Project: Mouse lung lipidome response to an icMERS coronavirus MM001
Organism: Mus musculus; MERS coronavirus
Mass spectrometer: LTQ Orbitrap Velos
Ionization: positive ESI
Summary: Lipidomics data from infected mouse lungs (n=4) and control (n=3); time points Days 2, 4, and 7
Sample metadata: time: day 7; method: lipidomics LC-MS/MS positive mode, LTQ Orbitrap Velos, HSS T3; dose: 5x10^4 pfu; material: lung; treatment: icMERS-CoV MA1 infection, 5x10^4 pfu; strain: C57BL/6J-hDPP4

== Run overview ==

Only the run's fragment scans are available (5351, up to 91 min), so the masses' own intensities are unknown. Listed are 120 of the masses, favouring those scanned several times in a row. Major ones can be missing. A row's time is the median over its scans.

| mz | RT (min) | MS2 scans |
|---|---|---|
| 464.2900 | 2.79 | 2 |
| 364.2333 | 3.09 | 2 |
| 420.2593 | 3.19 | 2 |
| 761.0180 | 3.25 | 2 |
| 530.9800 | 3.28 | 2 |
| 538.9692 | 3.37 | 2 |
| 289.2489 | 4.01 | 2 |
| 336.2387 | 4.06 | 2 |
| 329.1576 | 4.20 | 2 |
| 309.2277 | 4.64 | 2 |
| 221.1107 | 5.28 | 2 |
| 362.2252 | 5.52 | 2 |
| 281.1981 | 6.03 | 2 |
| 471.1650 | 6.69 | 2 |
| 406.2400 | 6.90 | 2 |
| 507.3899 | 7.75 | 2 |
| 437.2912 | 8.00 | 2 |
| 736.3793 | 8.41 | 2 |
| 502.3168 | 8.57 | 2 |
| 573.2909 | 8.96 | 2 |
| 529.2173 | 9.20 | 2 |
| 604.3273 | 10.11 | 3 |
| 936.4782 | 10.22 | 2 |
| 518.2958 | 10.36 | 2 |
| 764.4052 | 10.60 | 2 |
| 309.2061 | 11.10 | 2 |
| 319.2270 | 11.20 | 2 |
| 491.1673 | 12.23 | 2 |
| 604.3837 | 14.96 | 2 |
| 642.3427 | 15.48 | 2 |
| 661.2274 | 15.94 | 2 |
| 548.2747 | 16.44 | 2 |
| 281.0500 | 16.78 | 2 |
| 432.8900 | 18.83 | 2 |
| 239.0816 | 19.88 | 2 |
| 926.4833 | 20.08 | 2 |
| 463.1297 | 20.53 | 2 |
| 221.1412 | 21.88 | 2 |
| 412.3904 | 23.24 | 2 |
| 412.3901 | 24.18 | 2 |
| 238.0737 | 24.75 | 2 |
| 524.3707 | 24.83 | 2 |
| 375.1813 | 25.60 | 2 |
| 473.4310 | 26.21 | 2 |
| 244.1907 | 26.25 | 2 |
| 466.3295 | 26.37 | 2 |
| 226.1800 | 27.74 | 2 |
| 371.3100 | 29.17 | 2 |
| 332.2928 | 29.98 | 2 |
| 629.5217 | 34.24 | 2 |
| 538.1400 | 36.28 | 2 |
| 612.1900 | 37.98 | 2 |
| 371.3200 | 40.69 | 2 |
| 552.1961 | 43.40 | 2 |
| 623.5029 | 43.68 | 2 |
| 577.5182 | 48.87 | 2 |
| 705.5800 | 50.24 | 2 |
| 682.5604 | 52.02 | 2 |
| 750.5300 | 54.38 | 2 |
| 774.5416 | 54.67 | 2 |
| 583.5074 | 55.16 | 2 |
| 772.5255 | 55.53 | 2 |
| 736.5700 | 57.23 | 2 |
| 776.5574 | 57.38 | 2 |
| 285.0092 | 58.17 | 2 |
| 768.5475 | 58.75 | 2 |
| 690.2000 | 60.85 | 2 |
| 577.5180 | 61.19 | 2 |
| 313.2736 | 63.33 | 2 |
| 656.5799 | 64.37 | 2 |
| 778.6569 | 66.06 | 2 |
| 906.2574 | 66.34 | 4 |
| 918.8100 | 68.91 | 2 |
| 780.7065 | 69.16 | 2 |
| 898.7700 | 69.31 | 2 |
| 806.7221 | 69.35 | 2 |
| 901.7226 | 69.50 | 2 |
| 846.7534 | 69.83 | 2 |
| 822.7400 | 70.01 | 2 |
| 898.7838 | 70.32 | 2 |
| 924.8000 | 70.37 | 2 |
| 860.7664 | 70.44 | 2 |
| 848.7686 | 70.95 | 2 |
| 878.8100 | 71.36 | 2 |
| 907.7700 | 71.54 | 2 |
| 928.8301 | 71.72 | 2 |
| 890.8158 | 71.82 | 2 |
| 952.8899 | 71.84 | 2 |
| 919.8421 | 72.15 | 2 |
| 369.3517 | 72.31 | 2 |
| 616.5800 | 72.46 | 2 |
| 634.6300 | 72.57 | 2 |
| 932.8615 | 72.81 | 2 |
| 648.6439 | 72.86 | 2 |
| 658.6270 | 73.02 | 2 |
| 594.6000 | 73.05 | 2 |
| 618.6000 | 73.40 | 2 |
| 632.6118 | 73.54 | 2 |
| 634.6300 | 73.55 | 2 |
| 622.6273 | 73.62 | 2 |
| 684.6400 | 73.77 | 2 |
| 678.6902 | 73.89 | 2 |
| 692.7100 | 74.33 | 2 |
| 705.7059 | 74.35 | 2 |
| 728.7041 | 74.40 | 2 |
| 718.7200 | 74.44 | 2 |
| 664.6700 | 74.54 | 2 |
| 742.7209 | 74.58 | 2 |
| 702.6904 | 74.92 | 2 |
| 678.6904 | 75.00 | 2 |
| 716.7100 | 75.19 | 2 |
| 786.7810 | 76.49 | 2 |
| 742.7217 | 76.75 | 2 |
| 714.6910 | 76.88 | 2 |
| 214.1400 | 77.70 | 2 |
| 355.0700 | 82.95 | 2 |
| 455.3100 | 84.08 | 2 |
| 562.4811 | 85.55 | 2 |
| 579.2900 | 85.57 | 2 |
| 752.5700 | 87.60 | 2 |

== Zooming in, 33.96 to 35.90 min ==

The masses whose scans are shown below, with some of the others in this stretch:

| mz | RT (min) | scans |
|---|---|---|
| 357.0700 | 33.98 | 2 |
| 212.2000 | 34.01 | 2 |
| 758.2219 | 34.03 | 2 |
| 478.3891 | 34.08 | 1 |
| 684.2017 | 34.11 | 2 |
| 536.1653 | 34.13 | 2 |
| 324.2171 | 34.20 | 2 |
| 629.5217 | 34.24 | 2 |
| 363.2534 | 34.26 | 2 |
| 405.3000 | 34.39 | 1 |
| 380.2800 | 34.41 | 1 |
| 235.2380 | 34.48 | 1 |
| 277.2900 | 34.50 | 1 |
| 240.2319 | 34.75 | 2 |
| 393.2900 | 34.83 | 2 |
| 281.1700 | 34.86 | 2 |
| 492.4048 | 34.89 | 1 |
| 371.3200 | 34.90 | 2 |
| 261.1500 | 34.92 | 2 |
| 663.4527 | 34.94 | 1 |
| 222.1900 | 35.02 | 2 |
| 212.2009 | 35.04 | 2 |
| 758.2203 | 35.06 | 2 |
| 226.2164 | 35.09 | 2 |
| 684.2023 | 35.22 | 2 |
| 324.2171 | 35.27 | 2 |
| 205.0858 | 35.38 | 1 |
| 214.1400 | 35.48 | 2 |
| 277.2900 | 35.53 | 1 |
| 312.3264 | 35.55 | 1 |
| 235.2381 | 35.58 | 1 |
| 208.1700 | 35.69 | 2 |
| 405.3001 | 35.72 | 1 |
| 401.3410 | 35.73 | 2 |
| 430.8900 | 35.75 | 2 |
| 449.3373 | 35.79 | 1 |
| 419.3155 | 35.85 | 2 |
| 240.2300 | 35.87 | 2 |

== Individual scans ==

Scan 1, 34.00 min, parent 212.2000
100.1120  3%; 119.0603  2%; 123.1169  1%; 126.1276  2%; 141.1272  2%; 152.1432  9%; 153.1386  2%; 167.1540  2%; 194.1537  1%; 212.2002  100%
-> C13H26NO+; most likely C13H25NO as [M+H]+. No structure assigned. Estimated probability 0.71.
Fragment ions:
100.1120: C6H14N+
123.1169: C9H15+ (C4H11NO lost)
126.1276: C8H16N+ (C5H10O lost)
141.1272: C9H17O+ (C4H9N lost)
152.1432: C10H18N+ (C3H8O lost)
212.2002: C13H26NO+ (precursor)

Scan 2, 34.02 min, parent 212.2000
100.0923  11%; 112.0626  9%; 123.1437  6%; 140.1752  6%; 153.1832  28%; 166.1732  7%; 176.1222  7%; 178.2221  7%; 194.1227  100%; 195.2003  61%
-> Best ion formula, uncertain: C13H26NO+. This scan alone may not settle the call. Much of the strong signal is not assigned to this ion.

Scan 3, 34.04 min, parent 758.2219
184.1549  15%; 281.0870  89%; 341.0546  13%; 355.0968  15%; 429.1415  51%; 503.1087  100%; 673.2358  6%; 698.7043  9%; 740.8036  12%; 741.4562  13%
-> Likely siloxane background ion. This scan alone may not settle the call. Estimated probability 0.93.

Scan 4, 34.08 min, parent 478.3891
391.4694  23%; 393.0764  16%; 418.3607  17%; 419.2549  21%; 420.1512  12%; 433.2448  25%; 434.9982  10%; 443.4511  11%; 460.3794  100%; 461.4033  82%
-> Best ion formula, uncertain: C29H52NO4+.

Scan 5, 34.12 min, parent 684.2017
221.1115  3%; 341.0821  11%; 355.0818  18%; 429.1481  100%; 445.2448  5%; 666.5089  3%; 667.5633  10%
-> Likely siloxane background ion. This scan alone may not settle the call. Estimated probability 0.93.

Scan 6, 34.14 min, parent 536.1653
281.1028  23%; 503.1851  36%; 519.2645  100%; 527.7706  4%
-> Likely siloxane background ion. This scan alone may not settle the call. Estimated probability 0.93.

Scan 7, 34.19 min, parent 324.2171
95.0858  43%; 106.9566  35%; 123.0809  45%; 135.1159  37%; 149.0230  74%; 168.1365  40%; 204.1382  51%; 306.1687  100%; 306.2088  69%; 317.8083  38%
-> Best ion formula, uncertain: C18H30NO4+. This scan alone may not settle the call.

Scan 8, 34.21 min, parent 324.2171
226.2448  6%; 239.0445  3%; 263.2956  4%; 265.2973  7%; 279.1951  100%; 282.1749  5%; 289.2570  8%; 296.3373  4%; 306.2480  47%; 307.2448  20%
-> Best ion formula, uncertain: C18H30NO4+. Estimated probability 0.86.
Fragment ions:
279.1951: C17H27O3+ (CH3NO lost)

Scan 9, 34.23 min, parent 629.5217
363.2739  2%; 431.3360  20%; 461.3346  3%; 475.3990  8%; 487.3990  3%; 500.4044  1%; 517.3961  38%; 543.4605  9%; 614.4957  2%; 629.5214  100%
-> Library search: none. Candidate ion formulas, none certain: C34H69N4O6+, score 0.08.

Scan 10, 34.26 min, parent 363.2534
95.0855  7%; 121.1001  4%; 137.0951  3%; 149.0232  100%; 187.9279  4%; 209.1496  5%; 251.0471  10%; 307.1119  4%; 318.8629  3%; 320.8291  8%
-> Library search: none. Candidate ion formulas, none certain: C22H35O4+, score 0.53. The first would be C22H34O4 as [M+H]+. If C22H35O4+: fragments: 149.0232 C8H5O3+, 95.0855 C7H11+.

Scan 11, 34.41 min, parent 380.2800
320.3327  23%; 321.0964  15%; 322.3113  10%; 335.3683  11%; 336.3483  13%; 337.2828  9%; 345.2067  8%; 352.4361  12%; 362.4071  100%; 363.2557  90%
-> Best ion formula, uncertain: C22H38NO4+. Much of the strong signal is not assigned to this ion.

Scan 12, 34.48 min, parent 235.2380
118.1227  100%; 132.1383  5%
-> Composition C12H31N2O2+; not identified further. Estimated probability 0.97.
Fragment ions:
118.1227: C6H16NO+
132.1383: C7H18NO+

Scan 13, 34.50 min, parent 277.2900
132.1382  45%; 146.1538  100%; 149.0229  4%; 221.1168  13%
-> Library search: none. No confident formula.

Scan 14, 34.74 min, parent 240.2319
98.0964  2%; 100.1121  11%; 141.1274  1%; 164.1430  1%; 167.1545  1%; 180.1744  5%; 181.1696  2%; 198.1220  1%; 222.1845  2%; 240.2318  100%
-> Composition C15H30NO+; not identified further. Estimated probability 0.99.
Fragment ions:
98.0964: C6H12N+
100.1121: C6H14N+
141.1274: C9H17O+ (C6H13N lost)
180.1744: C12H22N+ (C3H8O lost)
240.2318: C15H30NO+ (precursor)

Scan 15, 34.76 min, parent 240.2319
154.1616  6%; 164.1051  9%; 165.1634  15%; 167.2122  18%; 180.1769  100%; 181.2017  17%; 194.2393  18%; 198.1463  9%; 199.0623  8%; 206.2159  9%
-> Best ion formula, uncertain: C15H30NO+. Much of the strong signal is not assigned to this ion.

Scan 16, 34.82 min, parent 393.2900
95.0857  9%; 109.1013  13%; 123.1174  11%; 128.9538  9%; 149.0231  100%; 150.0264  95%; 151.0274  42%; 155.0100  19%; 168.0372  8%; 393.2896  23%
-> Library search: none. No confident formula. Small ions: 123.1174 C9H15+, 109.1013 C8H13+, 95.0857 C7H11+.

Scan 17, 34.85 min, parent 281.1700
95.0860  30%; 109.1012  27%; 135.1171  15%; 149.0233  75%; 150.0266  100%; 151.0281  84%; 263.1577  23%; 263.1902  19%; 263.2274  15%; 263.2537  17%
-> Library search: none. No confident formula. Small ions: 135.1171 C10H15+, 109.1012 C8H13+, 95.0860 C7H11+.

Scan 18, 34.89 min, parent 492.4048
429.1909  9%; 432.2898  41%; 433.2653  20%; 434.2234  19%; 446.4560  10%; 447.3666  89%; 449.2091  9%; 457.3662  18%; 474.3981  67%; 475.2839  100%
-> Best ion formula, uncertain: C30H54NO4+.

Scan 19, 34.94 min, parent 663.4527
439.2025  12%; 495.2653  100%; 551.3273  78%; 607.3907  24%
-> Likely Tris(2,4-di-tert-butylphenyl)phosphate, CC(C)(C)c1ccc(OP(=O)(Oc2ccc(C(C)(C)C)cc2C(C)(C)C)Oc2ccc(C(C)(C)C)cc2C(C)(C)C)c(C(C)(C)C)c1 (C42H63O4P, [M+H]+). Estimated probability 0.80.
Fragment ions:
439.2025: C26H32O4P+
495.2653: C30H40O4P+
551.3273: C34H48O4P+
607.3907: C38H56O4P+ (C4H8 lost)
Structure candidates for C42H63O4P [M+H]+, most likely first:
Tris(2,4-di-tert-butylphenyl)phosphate, CC(C)(C)c1ccc(OP(=O)(Oc2ccc(C(C)(C)C)cc2C(C)(C)C)Oc2ccc(C(C)(C)C)cc2C(C)(C)C)c(C(C)(C)C)c1, p=0.80
tris(3,5-ditert-butylphenyl) phosphate, CC(C)(C)c1cc(OP(=O)(Oc2cc(C(C)(C)C)cc(C(C)(C)C)c2)Oc2cc(C(C)(C)C)cc(C(C)(C)C)c2)cc(C(C)(C)C)c1, p=0.04
none of these, p=0.16

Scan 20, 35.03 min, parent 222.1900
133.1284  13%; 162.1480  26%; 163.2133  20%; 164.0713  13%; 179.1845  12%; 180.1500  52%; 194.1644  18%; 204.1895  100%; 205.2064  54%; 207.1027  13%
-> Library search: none. No confident formula. Neutral losses: HNCO to 179.1845.

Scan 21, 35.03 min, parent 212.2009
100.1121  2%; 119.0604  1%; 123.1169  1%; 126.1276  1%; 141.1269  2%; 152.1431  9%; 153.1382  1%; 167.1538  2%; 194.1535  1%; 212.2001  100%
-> C13H26NO+; most likely C13H25NO as [M+H]+. No structure assigned. Estimated probability 0.71.
Fragment ions:
100.1121: C6H14N+
123.1169: C9H15+ (C4H11NO lost)
126.1276: C8H16N+ (C5H10O lost)
141.1269: C9H17O+ (C4H9N lost)
152.1431: C10H18N+ (C3H8O lost)
212.2001: C13H26NO+ (precursor)

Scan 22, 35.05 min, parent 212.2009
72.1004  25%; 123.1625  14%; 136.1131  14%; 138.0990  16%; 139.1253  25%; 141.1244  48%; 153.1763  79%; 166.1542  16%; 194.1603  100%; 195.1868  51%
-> Best ion formula, uncertain: C13H26NO+. Much of the strong signal is not assigned to this ion.

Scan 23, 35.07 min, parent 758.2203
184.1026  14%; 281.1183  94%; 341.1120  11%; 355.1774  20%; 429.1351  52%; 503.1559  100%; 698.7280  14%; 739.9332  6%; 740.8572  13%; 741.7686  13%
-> Likely siloxane background ion. This scan alone may not settle the call. Estimated probability 0.93.

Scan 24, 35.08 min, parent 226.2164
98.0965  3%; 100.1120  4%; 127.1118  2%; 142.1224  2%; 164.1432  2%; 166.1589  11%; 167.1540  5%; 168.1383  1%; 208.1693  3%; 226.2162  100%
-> C14H28NO+; most likely C14H27NO as [M+H]+. No structure assigned. Estimated probability 0.84.
Fragment ions:
98.0965: C6H12N+
100.1120: C6H14N+
127.1118: C8H15O+ (C6H13N lost)
142.1224: C8H16NO+ (C6H12 lost)
164.1432: C11H18N+
166.1589: C11H20N+ (C3H8O lost)
168.1383: C10H18NO+ (C4H10 lost)
226.2162: C14H28NO+ (precursor)

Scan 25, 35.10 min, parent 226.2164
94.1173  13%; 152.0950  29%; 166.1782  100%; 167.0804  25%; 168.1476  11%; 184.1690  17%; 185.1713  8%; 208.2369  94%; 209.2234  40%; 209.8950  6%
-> Composition C14H28NO+; not identified further. This scan alone may not settle the call. Much of the strong signal is not assigned to this ion.

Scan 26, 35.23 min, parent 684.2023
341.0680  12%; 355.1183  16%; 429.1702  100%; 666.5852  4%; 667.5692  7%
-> Likely siloxane background ion. This scan alone may not settle the call. Estimated probability 0.93.

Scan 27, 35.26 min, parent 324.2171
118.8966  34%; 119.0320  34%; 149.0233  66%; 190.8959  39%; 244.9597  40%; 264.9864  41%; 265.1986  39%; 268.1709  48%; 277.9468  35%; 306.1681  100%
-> Best ion formula, uncertain: C18H30NO4+.

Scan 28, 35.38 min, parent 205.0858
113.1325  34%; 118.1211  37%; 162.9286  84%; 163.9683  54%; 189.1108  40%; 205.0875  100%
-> Best ion formula, uncertain: C12H13O3+.

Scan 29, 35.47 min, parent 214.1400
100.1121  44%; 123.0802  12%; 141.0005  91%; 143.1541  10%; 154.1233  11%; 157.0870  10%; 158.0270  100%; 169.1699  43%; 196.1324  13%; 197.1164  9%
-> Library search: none. No confident formula. Small ions: 100.1121 C6H14N+.

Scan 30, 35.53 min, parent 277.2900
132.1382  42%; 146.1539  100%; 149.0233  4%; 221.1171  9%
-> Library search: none. No confident formula.

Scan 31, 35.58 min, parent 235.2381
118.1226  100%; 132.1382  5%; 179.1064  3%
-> Composition C12H31N2O2+; not identified further. Estimated probability 0.97.
Fragment ions:
118.1226: C6H16NO+
132.1382: C7H18NO+

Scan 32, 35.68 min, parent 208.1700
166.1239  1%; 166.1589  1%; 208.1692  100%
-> Composition C13H22NO+; not identified further. Estimated probability 0.93.
Fragment ions:
166.1589: C11H20N+ (C2H2O lost)
208.1692: C13H22NO+ (precursor)

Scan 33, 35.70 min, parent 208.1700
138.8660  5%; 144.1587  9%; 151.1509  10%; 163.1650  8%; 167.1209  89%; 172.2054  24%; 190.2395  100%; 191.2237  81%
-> Composition C13H22NO+; not identified further. This scan alone may not settle the call. Much of the strong signal is not assigned to this ion.

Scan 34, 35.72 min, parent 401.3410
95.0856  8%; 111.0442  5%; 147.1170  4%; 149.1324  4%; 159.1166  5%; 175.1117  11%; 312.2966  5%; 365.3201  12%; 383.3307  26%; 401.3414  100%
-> Composition C27H45O2+; not identified further. Estimated probability 1.00. Class: Steroids and steroid derivatives.
Fragment ions:
95.0856: C7H11+
111.0442: C6H7O2+
147.1170: C11H15+
149.1324: C11H17+
159.1166: C12H15+
175.1117: C12H15O+
365.3201: C27H41+ (2 H2O lost)
383.3307: C27H43O+ (H2O lost)
401.3414: C27H45O2+ (precursor)

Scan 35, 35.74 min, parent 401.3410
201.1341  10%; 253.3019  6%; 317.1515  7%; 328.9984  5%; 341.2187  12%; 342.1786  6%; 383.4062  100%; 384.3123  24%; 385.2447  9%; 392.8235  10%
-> Composition C27H45O2+; not identified further. This scan alone may not settle the call. Much of the strong signal is not assigned to this ion.

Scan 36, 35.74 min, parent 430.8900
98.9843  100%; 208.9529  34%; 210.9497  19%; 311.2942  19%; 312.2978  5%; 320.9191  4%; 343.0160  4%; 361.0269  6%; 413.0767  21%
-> Likely inorganic or metal-containing ion. Estimated probability 0.80.

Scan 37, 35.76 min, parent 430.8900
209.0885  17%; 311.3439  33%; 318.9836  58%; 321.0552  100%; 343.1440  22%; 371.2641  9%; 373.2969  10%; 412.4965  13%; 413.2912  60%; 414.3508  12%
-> Likely inorganic or metal-containing ion. This scan alone may not settle the call. Estimated probability 0.76.

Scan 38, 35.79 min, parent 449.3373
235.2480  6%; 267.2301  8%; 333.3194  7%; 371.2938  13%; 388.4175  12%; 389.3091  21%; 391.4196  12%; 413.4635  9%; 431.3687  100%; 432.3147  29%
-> Best ion formula, uncertain: C26H45N2O4+.

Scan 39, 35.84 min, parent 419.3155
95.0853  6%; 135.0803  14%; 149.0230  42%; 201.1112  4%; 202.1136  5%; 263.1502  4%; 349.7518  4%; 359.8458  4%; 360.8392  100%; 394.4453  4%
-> Best ion formula, uncertain: C26H43O4+. This scan alone may not settle the call. Much of the strong signal is not assigned to this ion.

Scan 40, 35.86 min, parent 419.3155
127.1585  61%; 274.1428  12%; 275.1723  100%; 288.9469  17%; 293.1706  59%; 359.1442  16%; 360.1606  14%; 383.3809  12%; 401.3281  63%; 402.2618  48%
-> Best ion formula, uncertain: C26H43O4+. This scan alone may not settle the call. Much of the strong signal is not assigned to this ion.

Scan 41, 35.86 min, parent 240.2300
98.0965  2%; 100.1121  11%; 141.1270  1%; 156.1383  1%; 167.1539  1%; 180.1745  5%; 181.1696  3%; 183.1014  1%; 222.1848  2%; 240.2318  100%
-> C15H30NO+; most likely C15H29NO as [M+H]+. No structure assigned. Estimated probability 0.71.
Fragment ions:
98.0965: C6H12N+
100.1121: C6H14N+
141.1270: C9H17O+ (C6H13N lost)
156.1383: C9H18NO+ (C6H12 lost)
180.1745: C12H22N+ (C3H8O lost)
240.2318: C15H30NO+ (precursor)

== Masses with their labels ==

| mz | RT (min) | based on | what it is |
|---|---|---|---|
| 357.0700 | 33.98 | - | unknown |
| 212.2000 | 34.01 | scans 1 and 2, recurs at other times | probably C13H25NO [M+H]+ (perhaps background, or a peak's tail) |
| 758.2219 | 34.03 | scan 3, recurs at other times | probably a siloxane background ion (perhaps background, or a peak's tail) |
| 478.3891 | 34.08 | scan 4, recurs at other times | tentatively C29H52NO4+ (perhaps background, or a peak's tail) |
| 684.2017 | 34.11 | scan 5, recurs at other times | probably a siloxane background ion (perhaps background, or a peak's tail) |
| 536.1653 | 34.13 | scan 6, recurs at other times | probably a siloxane background ion (perhaps background, or a peak's tail) |
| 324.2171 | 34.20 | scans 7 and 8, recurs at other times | tentatively C18H30NO4+ (perhaps background, or a peak's tail) |
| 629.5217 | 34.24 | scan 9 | unknown |
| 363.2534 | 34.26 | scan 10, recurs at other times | unknown (perhaps background, or a peak's tail) |
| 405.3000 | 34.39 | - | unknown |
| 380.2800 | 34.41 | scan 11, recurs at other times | tentatively C22H38NO4+ (the spectrum may be mixed) (perhaps background, or a peak's tail) |
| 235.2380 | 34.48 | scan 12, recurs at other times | C12H31N2O2+ (perhaps background, or a peak's tail) |
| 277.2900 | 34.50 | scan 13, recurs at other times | unknown (perhaps background, or a peak's tail) |
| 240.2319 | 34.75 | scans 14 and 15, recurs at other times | C15H30NO+ (perhaps background, or a peak's tail) |
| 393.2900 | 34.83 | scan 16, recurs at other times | unknown (perhaps background, or a peak's tail) |
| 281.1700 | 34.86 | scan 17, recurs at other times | unknown (perhaps background, or a peak's tail) |
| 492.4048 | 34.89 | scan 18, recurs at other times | tentatively C30H54NO4+ (perhaps background, or a peak's tail) |
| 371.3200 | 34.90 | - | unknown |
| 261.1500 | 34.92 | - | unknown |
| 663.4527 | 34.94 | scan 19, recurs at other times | likely Tris(2,4-di-tert-butylphenyl)phosphate, C42H63O4P [M+H]+, usually a lab contaminant (perhaps background, or a peak's tail) |
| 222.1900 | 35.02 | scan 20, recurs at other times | unknown (perhaps background, or a peak's tail) |
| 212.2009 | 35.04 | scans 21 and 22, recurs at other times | probably C13H25NO [M+H]+ (perhaps background, or a peak's tail) |
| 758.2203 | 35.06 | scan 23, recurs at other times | probably a siloxane background ion (perhaps background, or a peak's tail) |
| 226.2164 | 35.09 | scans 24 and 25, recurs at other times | probably C14H27NO [M+H]+ (perhaps background, or a peak's tail) |
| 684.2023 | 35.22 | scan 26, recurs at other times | probably a siloxane background ion (perhaps background, or a peak's tail) |
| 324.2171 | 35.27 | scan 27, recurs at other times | tentatively C18H30NO4+ (perhaps background, or a peak's tail) |
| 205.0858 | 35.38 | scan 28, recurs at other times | tentatively C12H13O3+ (perhaps background, or a peak's tail) |
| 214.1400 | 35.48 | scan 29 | unknown |
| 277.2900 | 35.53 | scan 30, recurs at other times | unknown (perhaps background, or a peak's tail) |
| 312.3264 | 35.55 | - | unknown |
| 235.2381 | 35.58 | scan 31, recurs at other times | C12H31N2O2+ (perhaps background, or a peak's tail) |
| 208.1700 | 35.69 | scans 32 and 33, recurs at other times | C13H22NO+ (perhaps background, or a peak's tail) |
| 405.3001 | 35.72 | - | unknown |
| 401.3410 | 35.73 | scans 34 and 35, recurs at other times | C27H45O2+ (perhaps background, or a peak's tail) |
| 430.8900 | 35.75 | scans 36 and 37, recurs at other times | probably an inorganic or metal-containing ion (perhaps background, or a peak's tail) |
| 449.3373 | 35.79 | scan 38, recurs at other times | tentatively C26H45N2O4+ (perhaps background, or a peak's tail) |
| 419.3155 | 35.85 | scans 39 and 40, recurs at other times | tentatively C26H43O4+ (the spectrum may be mixed) (perhaps background, or a peak's tail) |
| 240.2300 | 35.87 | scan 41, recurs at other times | probably C15H29NO [M+H]+ (perhaps background, or a peak's tail) |